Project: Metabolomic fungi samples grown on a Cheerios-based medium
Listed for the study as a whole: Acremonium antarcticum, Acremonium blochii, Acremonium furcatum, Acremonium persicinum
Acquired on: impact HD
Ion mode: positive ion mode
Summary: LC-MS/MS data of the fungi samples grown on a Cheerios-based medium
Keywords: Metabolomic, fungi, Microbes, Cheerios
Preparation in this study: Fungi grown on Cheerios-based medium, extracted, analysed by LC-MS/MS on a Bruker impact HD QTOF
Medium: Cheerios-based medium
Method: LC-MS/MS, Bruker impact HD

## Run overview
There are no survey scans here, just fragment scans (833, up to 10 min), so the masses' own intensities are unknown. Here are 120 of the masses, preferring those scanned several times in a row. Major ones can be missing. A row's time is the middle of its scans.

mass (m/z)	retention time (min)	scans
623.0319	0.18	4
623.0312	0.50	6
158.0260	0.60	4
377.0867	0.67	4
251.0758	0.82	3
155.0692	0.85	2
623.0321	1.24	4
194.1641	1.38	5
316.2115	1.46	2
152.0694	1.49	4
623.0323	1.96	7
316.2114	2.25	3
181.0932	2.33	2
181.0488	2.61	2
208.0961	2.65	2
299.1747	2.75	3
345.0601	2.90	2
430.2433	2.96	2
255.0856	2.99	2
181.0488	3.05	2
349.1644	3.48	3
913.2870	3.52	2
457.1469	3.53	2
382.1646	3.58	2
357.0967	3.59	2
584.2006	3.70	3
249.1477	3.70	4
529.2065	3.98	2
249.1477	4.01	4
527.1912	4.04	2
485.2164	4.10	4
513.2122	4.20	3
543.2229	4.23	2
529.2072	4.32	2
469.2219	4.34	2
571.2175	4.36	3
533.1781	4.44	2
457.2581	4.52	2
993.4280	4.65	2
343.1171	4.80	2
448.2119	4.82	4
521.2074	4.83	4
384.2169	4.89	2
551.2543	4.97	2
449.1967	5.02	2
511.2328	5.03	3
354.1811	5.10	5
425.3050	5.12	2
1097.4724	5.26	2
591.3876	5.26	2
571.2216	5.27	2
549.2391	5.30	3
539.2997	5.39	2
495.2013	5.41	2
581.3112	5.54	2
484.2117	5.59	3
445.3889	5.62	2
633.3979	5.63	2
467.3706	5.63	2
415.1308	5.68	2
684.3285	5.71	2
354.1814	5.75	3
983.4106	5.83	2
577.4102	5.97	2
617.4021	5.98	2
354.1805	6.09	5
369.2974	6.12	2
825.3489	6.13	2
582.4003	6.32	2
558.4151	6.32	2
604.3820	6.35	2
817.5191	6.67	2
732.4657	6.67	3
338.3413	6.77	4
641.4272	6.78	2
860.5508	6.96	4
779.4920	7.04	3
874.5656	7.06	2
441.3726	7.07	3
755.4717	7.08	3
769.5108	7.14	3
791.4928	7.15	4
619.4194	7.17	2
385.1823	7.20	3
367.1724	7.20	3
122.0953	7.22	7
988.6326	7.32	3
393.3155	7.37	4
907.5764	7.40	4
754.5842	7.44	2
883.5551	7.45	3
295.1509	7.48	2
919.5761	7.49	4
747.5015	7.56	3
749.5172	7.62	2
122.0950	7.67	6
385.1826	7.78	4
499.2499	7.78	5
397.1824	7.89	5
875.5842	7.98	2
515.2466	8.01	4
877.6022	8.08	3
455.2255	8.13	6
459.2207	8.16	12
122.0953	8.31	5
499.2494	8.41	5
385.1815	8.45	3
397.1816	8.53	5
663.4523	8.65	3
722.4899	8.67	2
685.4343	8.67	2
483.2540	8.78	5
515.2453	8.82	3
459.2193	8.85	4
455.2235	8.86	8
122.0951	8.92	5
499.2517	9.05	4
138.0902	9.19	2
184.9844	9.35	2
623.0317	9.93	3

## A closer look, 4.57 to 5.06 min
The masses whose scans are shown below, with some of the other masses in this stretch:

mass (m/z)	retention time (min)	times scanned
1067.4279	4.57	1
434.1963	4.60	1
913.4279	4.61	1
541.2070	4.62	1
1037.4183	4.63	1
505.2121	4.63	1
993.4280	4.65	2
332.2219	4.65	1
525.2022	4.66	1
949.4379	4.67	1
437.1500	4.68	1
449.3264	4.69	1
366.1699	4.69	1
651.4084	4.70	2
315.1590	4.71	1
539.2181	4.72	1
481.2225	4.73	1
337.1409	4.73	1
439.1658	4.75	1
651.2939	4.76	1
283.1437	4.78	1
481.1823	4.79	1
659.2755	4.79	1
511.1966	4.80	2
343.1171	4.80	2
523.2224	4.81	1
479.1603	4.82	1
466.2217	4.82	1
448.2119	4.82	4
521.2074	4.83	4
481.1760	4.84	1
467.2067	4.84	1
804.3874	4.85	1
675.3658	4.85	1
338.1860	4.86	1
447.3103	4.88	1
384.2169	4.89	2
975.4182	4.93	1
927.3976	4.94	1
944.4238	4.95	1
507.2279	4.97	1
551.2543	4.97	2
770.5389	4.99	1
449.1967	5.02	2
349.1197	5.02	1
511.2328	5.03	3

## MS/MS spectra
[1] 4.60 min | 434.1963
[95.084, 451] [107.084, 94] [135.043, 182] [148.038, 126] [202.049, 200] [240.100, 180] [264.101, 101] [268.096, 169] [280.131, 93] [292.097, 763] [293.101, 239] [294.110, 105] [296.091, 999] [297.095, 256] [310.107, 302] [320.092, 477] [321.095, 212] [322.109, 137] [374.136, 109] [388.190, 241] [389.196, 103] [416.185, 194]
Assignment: Composition C26H28NO5+; not identified further.

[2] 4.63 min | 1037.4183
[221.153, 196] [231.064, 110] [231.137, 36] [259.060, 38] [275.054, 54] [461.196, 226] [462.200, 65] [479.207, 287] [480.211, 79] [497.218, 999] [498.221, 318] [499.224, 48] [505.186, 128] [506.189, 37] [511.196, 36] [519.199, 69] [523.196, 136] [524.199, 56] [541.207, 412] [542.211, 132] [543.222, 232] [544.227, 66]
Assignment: Ion C62H58N6NaO8+, likely [2M+Na]+ of C31H29N3O4; structure open. Another ion of the same compound would help confirm this. Estimated probability 0.72.
Peak assignments: 221.153: C14H21O2+

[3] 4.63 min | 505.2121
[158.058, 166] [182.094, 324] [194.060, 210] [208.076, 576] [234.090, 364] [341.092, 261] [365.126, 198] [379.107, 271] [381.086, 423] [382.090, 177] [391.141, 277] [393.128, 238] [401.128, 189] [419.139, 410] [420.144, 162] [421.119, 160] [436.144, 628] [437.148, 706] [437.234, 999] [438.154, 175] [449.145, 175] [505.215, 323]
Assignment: Losses from the precursor: C5H8 to 437.148. No formula scored well. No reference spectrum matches.

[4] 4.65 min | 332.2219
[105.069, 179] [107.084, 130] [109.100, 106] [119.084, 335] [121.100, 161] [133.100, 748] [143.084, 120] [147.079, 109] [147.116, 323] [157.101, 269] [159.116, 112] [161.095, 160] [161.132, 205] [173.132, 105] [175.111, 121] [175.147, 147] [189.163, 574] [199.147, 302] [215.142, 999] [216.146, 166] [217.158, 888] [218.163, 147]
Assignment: Small ions: 173.132 C13H17+, 161.132 C12H17+, 159.116 C12H15+, 157.101 C12H13+, 147.116 C11H15+, 143.084 C11H11+, 133.100 C10H13+, 121.100 C9H13+, 119.084 C9H11+, 109.100 C8H13+, 107.084 C8H11+, 105.069 C8H9+. No formula scored well. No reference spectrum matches.

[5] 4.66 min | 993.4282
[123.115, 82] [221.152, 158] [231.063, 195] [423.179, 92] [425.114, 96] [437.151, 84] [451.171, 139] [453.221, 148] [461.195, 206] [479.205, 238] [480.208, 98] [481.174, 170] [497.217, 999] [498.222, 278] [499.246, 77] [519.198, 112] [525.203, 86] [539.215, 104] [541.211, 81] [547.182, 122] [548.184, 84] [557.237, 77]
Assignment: Possibly a dimer of the ion at 497.217. Small ions: 123.115 C9H15+. No formula scored well. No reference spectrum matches.

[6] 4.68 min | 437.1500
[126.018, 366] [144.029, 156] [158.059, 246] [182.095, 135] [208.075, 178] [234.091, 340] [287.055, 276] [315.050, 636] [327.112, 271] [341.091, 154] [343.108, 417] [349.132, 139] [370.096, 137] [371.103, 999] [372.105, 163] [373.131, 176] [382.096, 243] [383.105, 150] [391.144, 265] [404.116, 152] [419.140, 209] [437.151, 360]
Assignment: Losses from the precursor: CH2O2 to 391.144, CH2O2 + H2O to 373.131. Small ions: 144.029 C5H6NO4+, 126.018 C5H4NO3+. Tentative formulas, best first: C24H25N2O4S+ 0.12. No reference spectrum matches.

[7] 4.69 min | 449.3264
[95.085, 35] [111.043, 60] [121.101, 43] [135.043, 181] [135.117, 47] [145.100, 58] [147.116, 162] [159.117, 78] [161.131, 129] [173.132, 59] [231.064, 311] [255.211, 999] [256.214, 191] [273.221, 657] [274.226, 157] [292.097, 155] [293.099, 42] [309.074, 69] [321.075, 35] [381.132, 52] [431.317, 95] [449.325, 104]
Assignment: Ion C27H45O5+, likely [M+H]+ of C27H44O5; structure open.

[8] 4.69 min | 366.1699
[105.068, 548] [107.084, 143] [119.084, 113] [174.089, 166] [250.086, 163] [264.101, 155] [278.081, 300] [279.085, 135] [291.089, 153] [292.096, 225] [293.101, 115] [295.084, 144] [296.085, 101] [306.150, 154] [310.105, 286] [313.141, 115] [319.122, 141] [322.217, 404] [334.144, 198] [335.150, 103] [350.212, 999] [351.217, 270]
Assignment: Losses from the precursor: C4H8 to 310.105. Small ions: 119.084 C9H11+, 107.084 C8H11+, 105.068 C8H9+. No formula scored well. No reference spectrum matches.

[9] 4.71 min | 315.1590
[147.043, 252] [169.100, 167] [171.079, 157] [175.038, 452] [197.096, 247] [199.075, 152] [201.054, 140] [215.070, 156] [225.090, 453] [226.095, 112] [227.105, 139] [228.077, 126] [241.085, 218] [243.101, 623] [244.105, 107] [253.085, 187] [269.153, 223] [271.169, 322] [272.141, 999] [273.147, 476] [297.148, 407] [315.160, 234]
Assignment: Composition C19H23O4+; not identified further. Estimated probability 1.00.
Peak assignments: 315.160: C19H23O4+ precursor; 271.169: C18H23O2+; 253.085: C16H13O3+; 228.077: C14H12O3+•; 227.105: C15H15O2+; 225.090: C15H13O2+; 215.070: C13H11O3+; 201.054: C12H9O3+; 199.075: C13H11O2+; 175.038: C10H7O3+; 171.079: C12H11O+; 169.100: C13H13+; 147.043: C9H7O2+

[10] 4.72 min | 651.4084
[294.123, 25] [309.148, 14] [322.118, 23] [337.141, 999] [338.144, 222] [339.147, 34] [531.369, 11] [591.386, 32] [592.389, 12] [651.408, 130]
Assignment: Best ion formula, uncertain: C34H60NaO10+. This scan alone may not settle the call. Estimated probability 0.72.
Peak assignments: 651.408: C34H60NaO10+ precursor; 337.141: C21H21O4+

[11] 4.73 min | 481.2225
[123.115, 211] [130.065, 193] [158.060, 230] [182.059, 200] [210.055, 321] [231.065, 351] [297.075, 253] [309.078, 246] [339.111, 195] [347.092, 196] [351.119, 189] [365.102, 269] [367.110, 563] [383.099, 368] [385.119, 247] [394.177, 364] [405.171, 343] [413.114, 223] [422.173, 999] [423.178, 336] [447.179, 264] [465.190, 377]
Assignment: Small ions: 130.065 C9H8N+, 123.115 C9H15+. Commonly read as 130.065 (indole methylene), though other structures fit. No formula scored well. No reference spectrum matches.

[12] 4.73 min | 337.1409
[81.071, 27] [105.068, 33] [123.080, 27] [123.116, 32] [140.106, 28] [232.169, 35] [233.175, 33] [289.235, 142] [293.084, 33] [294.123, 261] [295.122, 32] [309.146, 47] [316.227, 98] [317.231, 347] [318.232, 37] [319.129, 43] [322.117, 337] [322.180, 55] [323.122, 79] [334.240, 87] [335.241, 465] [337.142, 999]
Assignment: Small ions: 123.116 C9H15+, 123.080 C8H11O+. No formula scored well. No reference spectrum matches.

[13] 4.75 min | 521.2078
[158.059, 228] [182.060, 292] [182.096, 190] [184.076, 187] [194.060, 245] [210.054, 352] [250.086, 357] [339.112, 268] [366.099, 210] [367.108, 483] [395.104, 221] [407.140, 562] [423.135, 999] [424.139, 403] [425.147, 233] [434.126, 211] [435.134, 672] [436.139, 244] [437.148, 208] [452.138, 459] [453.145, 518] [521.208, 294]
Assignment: Losses from the precursor: C5H8 to 453.145. No formula scored well. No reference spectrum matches.

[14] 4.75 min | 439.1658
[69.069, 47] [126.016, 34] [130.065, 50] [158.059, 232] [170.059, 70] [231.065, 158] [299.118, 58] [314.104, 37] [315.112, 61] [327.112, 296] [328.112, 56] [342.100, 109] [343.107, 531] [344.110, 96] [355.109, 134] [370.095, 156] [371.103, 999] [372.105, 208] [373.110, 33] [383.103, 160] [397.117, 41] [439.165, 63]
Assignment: Ion C27H23N2O4+, likely [M+H]+ of C27H22N2O4; structure open.

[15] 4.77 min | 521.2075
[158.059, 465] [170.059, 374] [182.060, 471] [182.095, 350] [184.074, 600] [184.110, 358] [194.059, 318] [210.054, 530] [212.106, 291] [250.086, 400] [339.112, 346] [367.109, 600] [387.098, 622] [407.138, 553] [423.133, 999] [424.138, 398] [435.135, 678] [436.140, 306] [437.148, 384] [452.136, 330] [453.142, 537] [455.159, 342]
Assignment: Losses from the precursor: C5H8 to 453.142. Tentative formulas, best first: C20H33N4O12+ 0.12. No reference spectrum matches.

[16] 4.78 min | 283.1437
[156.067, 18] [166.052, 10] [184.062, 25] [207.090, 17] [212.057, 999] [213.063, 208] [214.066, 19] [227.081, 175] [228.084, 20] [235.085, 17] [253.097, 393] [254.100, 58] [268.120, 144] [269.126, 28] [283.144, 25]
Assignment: Best ion formula, uncertain: C17H19N2O2+. Estimated probability 0.60.
Peak assignments: 283.144: C17H19N2O2+ precursor; 268.120: C16H16N2O2+•; 227.081: C13H11N2O2+; 212.057: C12H8N2O2+•

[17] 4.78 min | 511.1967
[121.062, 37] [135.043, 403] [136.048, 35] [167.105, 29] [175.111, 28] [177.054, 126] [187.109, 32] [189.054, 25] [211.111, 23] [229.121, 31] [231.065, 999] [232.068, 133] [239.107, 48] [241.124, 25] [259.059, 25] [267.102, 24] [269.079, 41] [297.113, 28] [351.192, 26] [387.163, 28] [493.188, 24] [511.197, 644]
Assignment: Tentative formulas, best first: C23H36NaO9S+ 0.29. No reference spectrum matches.

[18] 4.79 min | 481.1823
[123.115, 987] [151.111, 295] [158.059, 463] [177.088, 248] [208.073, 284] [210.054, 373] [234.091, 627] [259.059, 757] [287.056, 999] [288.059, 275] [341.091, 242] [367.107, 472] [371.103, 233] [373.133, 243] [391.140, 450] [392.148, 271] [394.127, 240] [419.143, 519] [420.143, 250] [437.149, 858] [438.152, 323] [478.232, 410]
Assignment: Best ion formula, uncertain: C25H30NaO8+. Another ion of the same compound would help confirm this.

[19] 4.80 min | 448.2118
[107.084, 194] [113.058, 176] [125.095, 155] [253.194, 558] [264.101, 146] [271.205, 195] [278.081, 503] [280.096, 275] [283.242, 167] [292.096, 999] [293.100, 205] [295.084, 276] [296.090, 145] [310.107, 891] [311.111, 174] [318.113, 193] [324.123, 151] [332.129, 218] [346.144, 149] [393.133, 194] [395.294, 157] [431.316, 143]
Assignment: Composition C27H30NO5+; not identified further.

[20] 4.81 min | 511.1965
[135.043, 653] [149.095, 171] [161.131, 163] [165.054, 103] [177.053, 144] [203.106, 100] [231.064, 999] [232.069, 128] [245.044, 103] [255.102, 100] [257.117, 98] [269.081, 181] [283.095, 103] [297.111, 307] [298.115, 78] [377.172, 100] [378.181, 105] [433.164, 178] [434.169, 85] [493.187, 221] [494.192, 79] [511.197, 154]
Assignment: Best ion formula, uncertain: C28H31O9+. Estimated probability 0.62.
Peak assignments: 511.197: C28H31O9+ precursor; 378.181: C24H26O4+•; 377.172: C24H25O4+; 297.111: C18H17O4+; 283.095: C17H15O4+; 257.117: C16H17O3+; 231.064: C13H11O4+; 203.106: C13H15O2+; 177.053: C10H9O3+; 165.054: C9H9O3+; 161.131: C12H17+; 149.095: C10H13O+; 135.043: C8H7O2+
Ranked candidates for C28H30O9 [M+H]+: Terreulactone A, COc1ccc(-c2cc3c(c(=O)o2)CC2(O)C(C)(CCC45OC(=O)C(OC)(C(=O)C24C)C5(C)C)O3)cc1: 39%; something else: 61%

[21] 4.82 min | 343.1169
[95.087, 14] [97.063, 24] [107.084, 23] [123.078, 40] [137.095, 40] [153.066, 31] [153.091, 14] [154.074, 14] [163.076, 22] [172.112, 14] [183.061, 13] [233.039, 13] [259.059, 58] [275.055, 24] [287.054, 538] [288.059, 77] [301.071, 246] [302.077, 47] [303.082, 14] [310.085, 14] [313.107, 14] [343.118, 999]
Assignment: Losses from the precursor: C4H8 to 287.054. Small ions: 137.095 C9H13O+. No formula scored well. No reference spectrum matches.

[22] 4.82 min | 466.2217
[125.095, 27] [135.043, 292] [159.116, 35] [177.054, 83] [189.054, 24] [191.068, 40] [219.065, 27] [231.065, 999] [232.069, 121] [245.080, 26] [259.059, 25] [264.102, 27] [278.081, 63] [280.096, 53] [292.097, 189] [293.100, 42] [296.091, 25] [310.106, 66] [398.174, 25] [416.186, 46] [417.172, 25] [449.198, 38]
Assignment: Composition C27H32NO6+; not identified further. Another ion of the same compound would help confirm this. Estimated probability 0.92.
Peak assignments: 310.106: C18H16NO4+; 280.096: C17H14NO3+; 231.065: C13H11O4+; 191.068: C11H11O3+; 177.054: C10H9O3+; 135.043: C8H7O2+

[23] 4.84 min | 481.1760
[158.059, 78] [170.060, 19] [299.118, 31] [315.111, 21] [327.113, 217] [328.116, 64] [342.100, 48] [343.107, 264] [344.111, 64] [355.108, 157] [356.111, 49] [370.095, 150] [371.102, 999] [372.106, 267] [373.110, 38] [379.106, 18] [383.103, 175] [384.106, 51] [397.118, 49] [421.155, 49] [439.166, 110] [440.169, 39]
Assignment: Best ion formula, uncertain: C29H25N2O5+. Estimated probability 0.57.
Peak assignments: 383.103: C28H15O2+; 371.102: C27H15O2+; 370.095: C27H14O2+•; 355.108: C27H15O+; 343.107: C26H15O+; 327.113: C26H15+; 158.059: C10H8NO+
Ranked candidates for C29H24N2O5 [M+H]+: C=CC(C)(C)c1[nH]c2ccccc2c1C1=C(O)C(=O)C(c2c[nH]c3ccccc23)=C(OC(C)=O)C1=O (in silico): 5%; CC(=O)OC1=C(c2c(CC=C(C)C)[nH]c3ccccc23)C(=O)C(O)=C(c2c[nH]c3ccccc23)C1=O (in silico): 3%; C=CC(C)(C)c1[nH]c2ccccc2c1C1=C(OC(C)=O)C(=O)C(c2c[nH]c3ccccc23)=C(O)C1=O (in silico): 3%; something else: 89%

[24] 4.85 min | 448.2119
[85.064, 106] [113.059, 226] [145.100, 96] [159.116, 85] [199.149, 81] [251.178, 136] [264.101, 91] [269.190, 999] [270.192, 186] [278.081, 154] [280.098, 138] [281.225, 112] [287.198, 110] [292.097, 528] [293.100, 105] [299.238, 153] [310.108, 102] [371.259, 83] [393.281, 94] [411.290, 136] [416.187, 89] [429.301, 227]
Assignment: Composition C27H30NO5+; not identified further.

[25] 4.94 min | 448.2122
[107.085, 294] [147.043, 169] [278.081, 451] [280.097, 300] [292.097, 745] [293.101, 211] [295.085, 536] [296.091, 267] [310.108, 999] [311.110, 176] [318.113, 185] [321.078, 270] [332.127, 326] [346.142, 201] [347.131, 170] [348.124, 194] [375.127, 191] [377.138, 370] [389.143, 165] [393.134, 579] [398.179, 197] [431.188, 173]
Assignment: Composition C27H30NO5+; not identified further.

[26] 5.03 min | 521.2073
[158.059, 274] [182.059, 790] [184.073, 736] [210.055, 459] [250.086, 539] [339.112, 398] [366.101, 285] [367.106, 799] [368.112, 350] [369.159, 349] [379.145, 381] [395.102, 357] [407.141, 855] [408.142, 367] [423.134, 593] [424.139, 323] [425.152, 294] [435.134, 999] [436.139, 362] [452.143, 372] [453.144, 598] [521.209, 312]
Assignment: Losses from the precursor: C5H8 to 453.144. No formula scored well. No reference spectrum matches.

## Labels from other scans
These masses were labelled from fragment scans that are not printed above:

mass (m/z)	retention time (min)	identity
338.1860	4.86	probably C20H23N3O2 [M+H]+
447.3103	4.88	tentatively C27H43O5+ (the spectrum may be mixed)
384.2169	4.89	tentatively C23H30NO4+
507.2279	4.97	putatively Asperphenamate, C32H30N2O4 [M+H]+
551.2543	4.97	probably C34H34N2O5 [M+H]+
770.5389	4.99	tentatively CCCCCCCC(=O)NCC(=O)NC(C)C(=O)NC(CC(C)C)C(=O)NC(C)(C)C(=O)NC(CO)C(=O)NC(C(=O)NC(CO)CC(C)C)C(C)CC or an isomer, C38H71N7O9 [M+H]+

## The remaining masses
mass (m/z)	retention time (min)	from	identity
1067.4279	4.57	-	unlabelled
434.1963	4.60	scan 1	probably C26H28NO5+
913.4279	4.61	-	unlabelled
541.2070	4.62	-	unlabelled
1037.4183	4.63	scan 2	probably C31H29N3O4 [2M+Na]+
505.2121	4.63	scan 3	unlabelled
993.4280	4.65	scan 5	unlabelled
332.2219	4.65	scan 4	unlabelled
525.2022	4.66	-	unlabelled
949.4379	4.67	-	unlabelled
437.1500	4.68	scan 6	unlabelled
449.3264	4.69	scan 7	probably C27H44O5 [M+H]+
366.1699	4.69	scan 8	unlabelled
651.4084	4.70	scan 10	tentatively C34H60NaO10+
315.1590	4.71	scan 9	C19H23O4+
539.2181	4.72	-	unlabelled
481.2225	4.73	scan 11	unlabelled
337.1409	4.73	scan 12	unlabelled
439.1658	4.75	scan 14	probably C27H22N2O4 [M+H]+
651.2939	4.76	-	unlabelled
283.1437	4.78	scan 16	tentatively C17H19N2O2+
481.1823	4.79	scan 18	tentatively C25H30NaO8+
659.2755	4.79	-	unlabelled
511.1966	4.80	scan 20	tentatively C28H31O9+
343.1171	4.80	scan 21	unlabelled
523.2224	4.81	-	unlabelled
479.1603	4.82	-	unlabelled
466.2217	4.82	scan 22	probably C27H32NO6+
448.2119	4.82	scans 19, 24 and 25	probably C27H30NO5+
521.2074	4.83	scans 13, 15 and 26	unlabelled
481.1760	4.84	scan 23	tentatively C29H25N2O5+
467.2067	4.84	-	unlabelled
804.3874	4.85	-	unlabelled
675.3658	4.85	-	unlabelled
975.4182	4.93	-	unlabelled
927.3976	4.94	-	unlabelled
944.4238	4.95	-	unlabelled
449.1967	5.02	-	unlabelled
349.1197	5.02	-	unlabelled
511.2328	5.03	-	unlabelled